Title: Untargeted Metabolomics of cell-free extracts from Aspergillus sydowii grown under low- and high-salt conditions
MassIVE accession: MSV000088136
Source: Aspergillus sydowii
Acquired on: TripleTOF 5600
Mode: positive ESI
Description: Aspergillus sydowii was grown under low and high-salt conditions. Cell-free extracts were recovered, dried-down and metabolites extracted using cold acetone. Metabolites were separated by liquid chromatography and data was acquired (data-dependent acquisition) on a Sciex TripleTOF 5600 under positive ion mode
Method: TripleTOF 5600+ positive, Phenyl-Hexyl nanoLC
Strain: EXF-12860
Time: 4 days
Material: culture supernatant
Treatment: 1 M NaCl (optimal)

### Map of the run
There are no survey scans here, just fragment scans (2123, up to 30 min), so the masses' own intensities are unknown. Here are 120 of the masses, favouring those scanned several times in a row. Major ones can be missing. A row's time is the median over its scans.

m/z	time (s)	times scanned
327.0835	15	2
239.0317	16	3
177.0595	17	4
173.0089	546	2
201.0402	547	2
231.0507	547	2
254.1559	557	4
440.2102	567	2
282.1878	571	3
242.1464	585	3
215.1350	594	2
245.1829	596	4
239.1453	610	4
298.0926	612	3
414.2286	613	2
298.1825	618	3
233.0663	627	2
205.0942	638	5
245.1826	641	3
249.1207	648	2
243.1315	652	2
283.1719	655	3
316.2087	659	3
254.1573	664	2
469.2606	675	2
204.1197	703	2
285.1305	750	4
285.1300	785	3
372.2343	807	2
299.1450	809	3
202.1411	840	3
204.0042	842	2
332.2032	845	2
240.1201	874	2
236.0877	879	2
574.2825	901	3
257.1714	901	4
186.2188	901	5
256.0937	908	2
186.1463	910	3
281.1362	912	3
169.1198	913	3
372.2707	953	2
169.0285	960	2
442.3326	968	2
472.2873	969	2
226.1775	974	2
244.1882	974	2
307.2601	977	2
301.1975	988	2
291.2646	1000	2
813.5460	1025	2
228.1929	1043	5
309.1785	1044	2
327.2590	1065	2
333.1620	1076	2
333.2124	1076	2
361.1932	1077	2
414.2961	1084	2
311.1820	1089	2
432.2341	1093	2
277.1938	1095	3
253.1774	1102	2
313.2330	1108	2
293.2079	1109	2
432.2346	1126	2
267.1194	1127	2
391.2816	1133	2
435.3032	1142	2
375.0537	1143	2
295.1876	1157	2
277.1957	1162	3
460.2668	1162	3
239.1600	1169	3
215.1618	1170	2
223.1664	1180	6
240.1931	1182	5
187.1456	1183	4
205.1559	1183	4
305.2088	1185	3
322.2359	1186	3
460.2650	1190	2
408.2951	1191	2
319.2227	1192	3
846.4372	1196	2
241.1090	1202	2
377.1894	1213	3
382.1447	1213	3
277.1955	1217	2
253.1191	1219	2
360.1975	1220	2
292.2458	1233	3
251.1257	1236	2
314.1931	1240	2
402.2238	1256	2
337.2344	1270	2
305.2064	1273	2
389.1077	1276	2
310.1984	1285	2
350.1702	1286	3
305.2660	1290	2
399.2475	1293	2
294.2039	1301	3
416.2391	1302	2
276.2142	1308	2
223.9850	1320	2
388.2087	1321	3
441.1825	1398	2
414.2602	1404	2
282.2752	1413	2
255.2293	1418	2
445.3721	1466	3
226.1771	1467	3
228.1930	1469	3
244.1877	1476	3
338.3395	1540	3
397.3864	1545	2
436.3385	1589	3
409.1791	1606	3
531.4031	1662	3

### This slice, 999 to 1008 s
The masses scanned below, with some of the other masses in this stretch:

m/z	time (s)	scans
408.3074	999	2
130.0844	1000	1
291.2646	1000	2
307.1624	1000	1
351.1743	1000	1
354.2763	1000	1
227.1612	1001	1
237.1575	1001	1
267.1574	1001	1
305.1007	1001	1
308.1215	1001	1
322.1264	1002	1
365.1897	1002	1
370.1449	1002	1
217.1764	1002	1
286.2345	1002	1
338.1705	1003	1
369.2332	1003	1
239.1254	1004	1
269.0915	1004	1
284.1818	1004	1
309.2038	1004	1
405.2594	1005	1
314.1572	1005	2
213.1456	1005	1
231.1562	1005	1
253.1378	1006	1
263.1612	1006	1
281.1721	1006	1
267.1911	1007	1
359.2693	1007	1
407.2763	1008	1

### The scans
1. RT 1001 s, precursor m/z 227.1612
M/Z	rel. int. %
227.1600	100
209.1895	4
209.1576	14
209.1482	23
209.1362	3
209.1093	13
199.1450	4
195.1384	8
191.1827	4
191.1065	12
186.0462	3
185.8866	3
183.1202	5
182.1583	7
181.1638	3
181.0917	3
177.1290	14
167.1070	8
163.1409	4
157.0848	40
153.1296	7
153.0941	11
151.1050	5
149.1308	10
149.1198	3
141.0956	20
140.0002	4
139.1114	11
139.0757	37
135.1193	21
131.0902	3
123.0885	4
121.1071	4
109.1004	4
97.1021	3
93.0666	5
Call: By mass alone: 97.1021 C7H13+.

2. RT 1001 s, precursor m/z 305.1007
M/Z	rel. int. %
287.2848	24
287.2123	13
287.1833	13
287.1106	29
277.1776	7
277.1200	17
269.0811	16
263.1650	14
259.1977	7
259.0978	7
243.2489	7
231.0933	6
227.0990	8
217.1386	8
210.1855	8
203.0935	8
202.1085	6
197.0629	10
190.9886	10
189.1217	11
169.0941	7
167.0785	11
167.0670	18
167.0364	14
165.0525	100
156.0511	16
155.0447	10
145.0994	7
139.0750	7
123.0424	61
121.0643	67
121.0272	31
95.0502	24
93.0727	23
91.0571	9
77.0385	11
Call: Ion formula probably C16H17O6+.

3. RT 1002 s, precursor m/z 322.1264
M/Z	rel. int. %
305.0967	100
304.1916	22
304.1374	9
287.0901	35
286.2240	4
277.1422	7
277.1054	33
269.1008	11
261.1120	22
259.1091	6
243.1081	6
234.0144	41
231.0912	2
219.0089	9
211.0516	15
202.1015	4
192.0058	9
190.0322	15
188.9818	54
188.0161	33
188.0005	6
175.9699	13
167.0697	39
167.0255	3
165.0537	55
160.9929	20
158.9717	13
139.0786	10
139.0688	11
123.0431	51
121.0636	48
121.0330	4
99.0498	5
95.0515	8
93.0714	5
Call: Ion formula probably C16H20NO6+. Another ion of the same compound would help confirm this. Estimated probability 0.57.
Annotated peaks: 287.0901 C16H15O5+; 277.1054 C15H17O5+; 269.1008 C13H17O6+; 261.1120 C15H17O4+; 167.0697 C9H11O3+; 165.0537 C9H9O3+; 123.0431 C7H7O2+; 121.0636 C8H9O+; 93.0714 C7H9+

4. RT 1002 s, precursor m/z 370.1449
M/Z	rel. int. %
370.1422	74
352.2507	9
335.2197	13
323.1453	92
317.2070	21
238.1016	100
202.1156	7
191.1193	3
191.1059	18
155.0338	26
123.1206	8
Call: Formula candidates: C21H21FNO4+ 0.14. Precursor loses C5H8O4 to 238.1016.

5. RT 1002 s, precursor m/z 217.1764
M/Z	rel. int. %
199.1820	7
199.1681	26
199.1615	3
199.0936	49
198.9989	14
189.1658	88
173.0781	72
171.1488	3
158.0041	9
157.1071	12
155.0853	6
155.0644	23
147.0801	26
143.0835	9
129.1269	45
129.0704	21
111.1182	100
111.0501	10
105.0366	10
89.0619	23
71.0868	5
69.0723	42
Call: Precursor loses H2O to 199.1681. By mass alone: 111.1182 C8H15+, 71.0868 C5H11+.

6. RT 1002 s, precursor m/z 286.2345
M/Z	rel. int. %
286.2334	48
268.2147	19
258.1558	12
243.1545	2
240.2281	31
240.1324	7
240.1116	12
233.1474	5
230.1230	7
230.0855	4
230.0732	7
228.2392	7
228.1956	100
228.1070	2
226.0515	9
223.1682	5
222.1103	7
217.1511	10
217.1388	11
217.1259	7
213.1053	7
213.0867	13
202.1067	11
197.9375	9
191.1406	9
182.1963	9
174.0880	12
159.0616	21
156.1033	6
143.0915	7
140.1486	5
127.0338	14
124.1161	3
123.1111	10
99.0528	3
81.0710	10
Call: Ion formula probably C16H32NO3+. This scan alone may not settle the call.

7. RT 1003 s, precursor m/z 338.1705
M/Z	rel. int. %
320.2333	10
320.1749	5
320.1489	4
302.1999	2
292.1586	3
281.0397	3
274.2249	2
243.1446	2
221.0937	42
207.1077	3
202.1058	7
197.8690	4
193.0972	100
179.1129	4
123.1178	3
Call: Ion formula probably C16H24N3O5+. Estimated probability 0.59.
Annotated peaks: 221.0937 C11H13N2O3+; 202.1058 C9H16NO4+; 193.0972 C10H13N2O2+

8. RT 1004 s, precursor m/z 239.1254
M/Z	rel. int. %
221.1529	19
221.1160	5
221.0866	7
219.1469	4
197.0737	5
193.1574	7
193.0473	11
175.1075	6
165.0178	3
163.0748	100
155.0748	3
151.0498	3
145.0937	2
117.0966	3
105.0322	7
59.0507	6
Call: Ion C13H19O4+, likely [M+H]+ of C13H18O4; structure open. This scan alone may not settle the call. Estimated probability 0.78.
Chance of each structure for C13H18O4 [M+H]+: 1-(2-hydroxypropoxy)propan-2-yl benzoate, CC(O)COCC(C)OC(=O)c1ccccc1, p=0.11; 1-(1-hydroxypropan-2-yloxy)propan-2-yl benzoate, CC(CO)OCC(C)OC(=O)c1ccccc1, p=0.07; something else, p=0.82
Annotated peaks: 221.1160 C13H17O3+; 163.0748 C10H11O2+; 105.0322 C7H5O+; 59.0507 C3H7O+

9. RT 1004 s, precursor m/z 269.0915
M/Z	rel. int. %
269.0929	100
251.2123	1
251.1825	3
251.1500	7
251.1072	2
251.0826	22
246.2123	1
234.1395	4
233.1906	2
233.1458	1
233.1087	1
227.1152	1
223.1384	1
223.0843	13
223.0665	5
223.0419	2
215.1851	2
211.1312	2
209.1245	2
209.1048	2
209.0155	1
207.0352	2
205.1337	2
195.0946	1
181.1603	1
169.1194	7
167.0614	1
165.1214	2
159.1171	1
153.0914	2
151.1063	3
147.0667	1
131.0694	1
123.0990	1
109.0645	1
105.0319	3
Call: Ion formula probably C15H13N2O3+. Estimated probability 0.59.
Annotated peaks: 269.0929 C15H13N2O3+ (precursor); 251.0826 C15H11N2O2+; 223.0843 C14H11N2O+; 167.0614 C11H7N2+; 105.0319 C7H5O+

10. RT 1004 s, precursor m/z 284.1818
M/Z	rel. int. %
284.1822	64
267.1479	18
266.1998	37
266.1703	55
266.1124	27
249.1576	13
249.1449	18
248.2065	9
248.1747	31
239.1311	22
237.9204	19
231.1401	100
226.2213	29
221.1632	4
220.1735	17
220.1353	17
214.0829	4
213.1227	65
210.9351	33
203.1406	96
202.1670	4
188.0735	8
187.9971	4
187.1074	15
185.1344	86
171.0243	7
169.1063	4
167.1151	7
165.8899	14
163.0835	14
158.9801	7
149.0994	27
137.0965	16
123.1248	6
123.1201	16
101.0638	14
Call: Formula candidates: C14H26N3OS+ 0.20. Precursor loses H2O to 266.1703, H2O + NH3 to 249.1449.

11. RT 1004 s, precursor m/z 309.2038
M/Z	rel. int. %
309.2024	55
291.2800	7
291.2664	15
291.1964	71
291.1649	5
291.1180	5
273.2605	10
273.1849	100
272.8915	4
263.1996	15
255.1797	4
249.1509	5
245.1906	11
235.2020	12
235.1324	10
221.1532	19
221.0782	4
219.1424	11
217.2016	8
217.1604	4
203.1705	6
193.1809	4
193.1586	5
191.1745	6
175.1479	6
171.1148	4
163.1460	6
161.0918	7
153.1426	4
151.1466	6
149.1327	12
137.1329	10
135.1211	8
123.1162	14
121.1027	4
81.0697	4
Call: Ion formula probably C18H29O4+. Estimated probability 0.83.
Annotated peaks: 291.1964 C18H27O3+; 273.1849 C18H25O2+; 263.1996 C17H27O2+; 249.1509 C15H21O3+; 245.1906 C17H25O+; 235.1324 C14H19O3+; 221.1532 C14H21O2+; 217.1604 C15H21O+; 193.1586 C13H21O+; 175.1479 C13H19+; 151.1466 C11H19+; 149.1327 C11H17+; 137.1329 C10H17+; 123.1162 C9H15+; 121.1027 C9H13+; 81.0697 C6H9+

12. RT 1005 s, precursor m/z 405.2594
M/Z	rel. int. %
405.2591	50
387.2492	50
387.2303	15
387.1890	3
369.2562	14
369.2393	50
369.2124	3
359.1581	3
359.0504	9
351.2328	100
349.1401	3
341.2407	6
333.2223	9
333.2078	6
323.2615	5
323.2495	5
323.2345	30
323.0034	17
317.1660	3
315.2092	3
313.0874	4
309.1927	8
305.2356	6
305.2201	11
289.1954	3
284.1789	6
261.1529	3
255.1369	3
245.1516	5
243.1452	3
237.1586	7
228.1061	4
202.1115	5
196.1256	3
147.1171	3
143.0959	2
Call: Ion formula probably C24H37O5+. Estimated probability 0.52.
Chance of each structure for C24H36O5 [M+H]+: 3alpha-Hydroxy-1,7-dioxo-5beta-cholan-24-oic Acid, CC(CCC(=O)O)C1CCC2C3C(=O)CC4CC(O)CC(=O)C4(C)C3CCC12C, p=0.06; 7beta-hydroxy-3,12-dioxo-5beta-cholan-24-oate, CC(CCC(=O)O)C1CCC2C3C(O)CC4CC(=O)CCC4(C)C3CC(=O)C12C, p=0.05; 3a-7,12-diketo-cholanic-acid, CC(CCC(=O)O)C1CCC2C3C(=O)CC4CC(O)CCC4(C)C3CC(=O)C12C, p=0.04; something else, p=0.85
Annotated peaks: 405.2591 C24H37O5+ (precursor); 387.2492 C24H35O4+; 369.2393 C24H33O3+; 351.2328 C24H31O2+; 333.2223 C24H29O+; 333.2078 C20H29O4+; 323.2615 C20H35O3+; 323.2345 C23H31O+; 305.2356 C16H33O5+; 245.1516 C16H21O2+

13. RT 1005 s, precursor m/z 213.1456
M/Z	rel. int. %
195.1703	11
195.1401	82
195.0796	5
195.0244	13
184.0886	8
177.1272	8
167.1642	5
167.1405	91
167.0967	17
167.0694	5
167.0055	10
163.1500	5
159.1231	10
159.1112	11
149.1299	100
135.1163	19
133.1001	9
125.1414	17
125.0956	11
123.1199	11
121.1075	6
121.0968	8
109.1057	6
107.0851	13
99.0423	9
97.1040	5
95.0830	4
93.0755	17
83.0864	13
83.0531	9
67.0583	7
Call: Ion formula C12H21O3+; adduct and structure open. This scan alone may not settle the call.

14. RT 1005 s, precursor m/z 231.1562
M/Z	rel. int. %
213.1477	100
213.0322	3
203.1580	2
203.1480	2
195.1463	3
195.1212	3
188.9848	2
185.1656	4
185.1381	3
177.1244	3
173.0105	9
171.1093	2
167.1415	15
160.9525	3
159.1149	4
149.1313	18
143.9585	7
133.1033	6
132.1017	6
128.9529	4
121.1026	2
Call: Ion formula probably C12H23O4+. Another ion of the same compound would help confirm this. Estimated probability 0.76.
Annotated peaks: 213.1477 C12H21O3+; 167.1415 C11H19O+; 149.1313 C11H17+

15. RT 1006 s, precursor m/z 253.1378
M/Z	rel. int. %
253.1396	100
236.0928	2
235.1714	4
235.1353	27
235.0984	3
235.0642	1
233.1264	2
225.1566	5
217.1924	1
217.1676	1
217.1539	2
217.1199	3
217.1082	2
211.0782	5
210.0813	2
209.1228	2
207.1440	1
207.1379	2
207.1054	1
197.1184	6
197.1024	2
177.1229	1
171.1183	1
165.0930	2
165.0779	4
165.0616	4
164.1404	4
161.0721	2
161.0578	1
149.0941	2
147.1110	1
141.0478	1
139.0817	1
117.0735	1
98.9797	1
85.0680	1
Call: Ion formula C12H22NaO4+; adduct and structure open. Another ion of the same compound would help confirm this.

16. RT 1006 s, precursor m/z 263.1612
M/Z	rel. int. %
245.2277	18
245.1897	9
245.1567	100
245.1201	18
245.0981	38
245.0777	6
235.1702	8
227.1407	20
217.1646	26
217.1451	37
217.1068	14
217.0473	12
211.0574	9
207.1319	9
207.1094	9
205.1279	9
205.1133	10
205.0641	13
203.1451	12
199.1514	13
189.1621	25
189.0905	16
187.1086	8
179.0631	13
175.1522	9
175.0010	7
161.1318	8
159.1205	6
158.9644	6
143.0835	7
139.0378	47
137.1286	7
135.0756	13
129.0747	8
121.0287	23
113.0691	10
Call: Ion C16H23O3+, likely [M+H]+ of C16H22O3; structure open. This scan alone may not settle the call. Estimated probability 0.72.
Annotated peaks: 245.1567 C16H21O2+; 235.1702 C15H23O2+; 227.1407 C16H19O+; 203.1451 C14H19O+; 189.1621 C14H21+; 189.0905 C12H13O2+; 161.1318 C12H17+; 139.0378 C7H7O3+; 121.0287 C7H5O2+

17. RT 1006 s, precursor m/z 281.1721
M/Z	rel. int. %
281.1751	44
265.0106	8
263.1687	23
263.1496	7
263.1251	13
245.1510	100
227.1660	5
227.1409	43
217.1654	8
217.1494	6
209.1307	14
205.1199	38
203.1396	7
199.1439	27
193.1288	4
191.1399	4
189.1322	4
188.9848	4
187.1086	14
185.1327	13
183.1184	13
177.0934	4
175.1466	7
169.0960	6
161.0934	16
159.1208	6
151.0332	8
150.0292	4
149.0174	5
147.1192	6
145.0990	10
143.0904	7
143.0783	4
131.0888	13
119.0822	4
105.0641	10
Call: Ion formula probably C16H25O4+. Estimated probability 0.72.
Annotated peaks: 281.1751 C16H25O4+ (precursor); 245.1510 C16H21O2+; 227.1660 C13H23O3+; 227.1409 C16H19O+; 209.1307 C16H17+; 185.1327 C14H17+; 183.1184 C14H15+; 175.1466 C13H19+

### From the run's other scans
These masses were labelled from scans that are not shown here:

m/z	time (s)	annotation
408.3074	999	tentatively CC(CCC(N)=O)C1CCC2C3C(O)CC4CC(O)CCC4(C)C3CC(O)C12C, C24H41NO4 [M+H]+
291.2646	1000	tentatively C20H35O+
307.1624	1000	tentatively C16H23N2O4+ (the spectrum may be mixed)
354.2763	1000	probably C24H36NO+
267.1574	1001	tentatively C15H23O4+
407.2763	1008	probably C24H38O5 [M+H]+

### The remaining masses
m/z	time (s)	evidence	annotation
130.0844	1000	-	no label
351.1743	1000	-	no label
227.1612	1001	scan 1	no label
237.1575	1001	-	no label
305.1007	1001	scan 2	tentatively C16H17O6+
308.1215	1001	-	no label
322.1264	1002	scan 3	tentatively C16H20NO6+
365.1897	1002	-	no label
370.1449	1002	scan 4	no label
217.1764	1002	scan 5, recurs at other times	no label (perhaps background, or a peak's tail)
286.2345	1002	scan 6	tentatively C16H32NO3+
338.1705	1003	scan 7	tentatively C16H24N3O5+
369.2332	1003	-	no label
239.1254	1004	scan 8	probably C13H18O4 [M+H]+
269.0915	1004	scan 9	tentatively C15H13N2O3+
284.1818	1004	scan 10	no label
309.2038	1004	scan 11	tentatively C18H29O4+
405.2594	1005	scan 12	tentatively C24H37O5+
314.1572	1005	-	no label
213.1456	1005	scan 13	probably C12H21O3+
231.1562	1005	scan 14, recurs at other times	tentatively C12H23O4+ (perhaps background, or a peak's tail)
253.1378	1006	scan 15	probably C12H22NaO4+
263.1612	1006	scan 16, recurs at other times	probably C16H22O3 [M+H]+ (perhaps background, or a peak's tail)
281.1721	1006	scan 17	tentatively C16H25O4+
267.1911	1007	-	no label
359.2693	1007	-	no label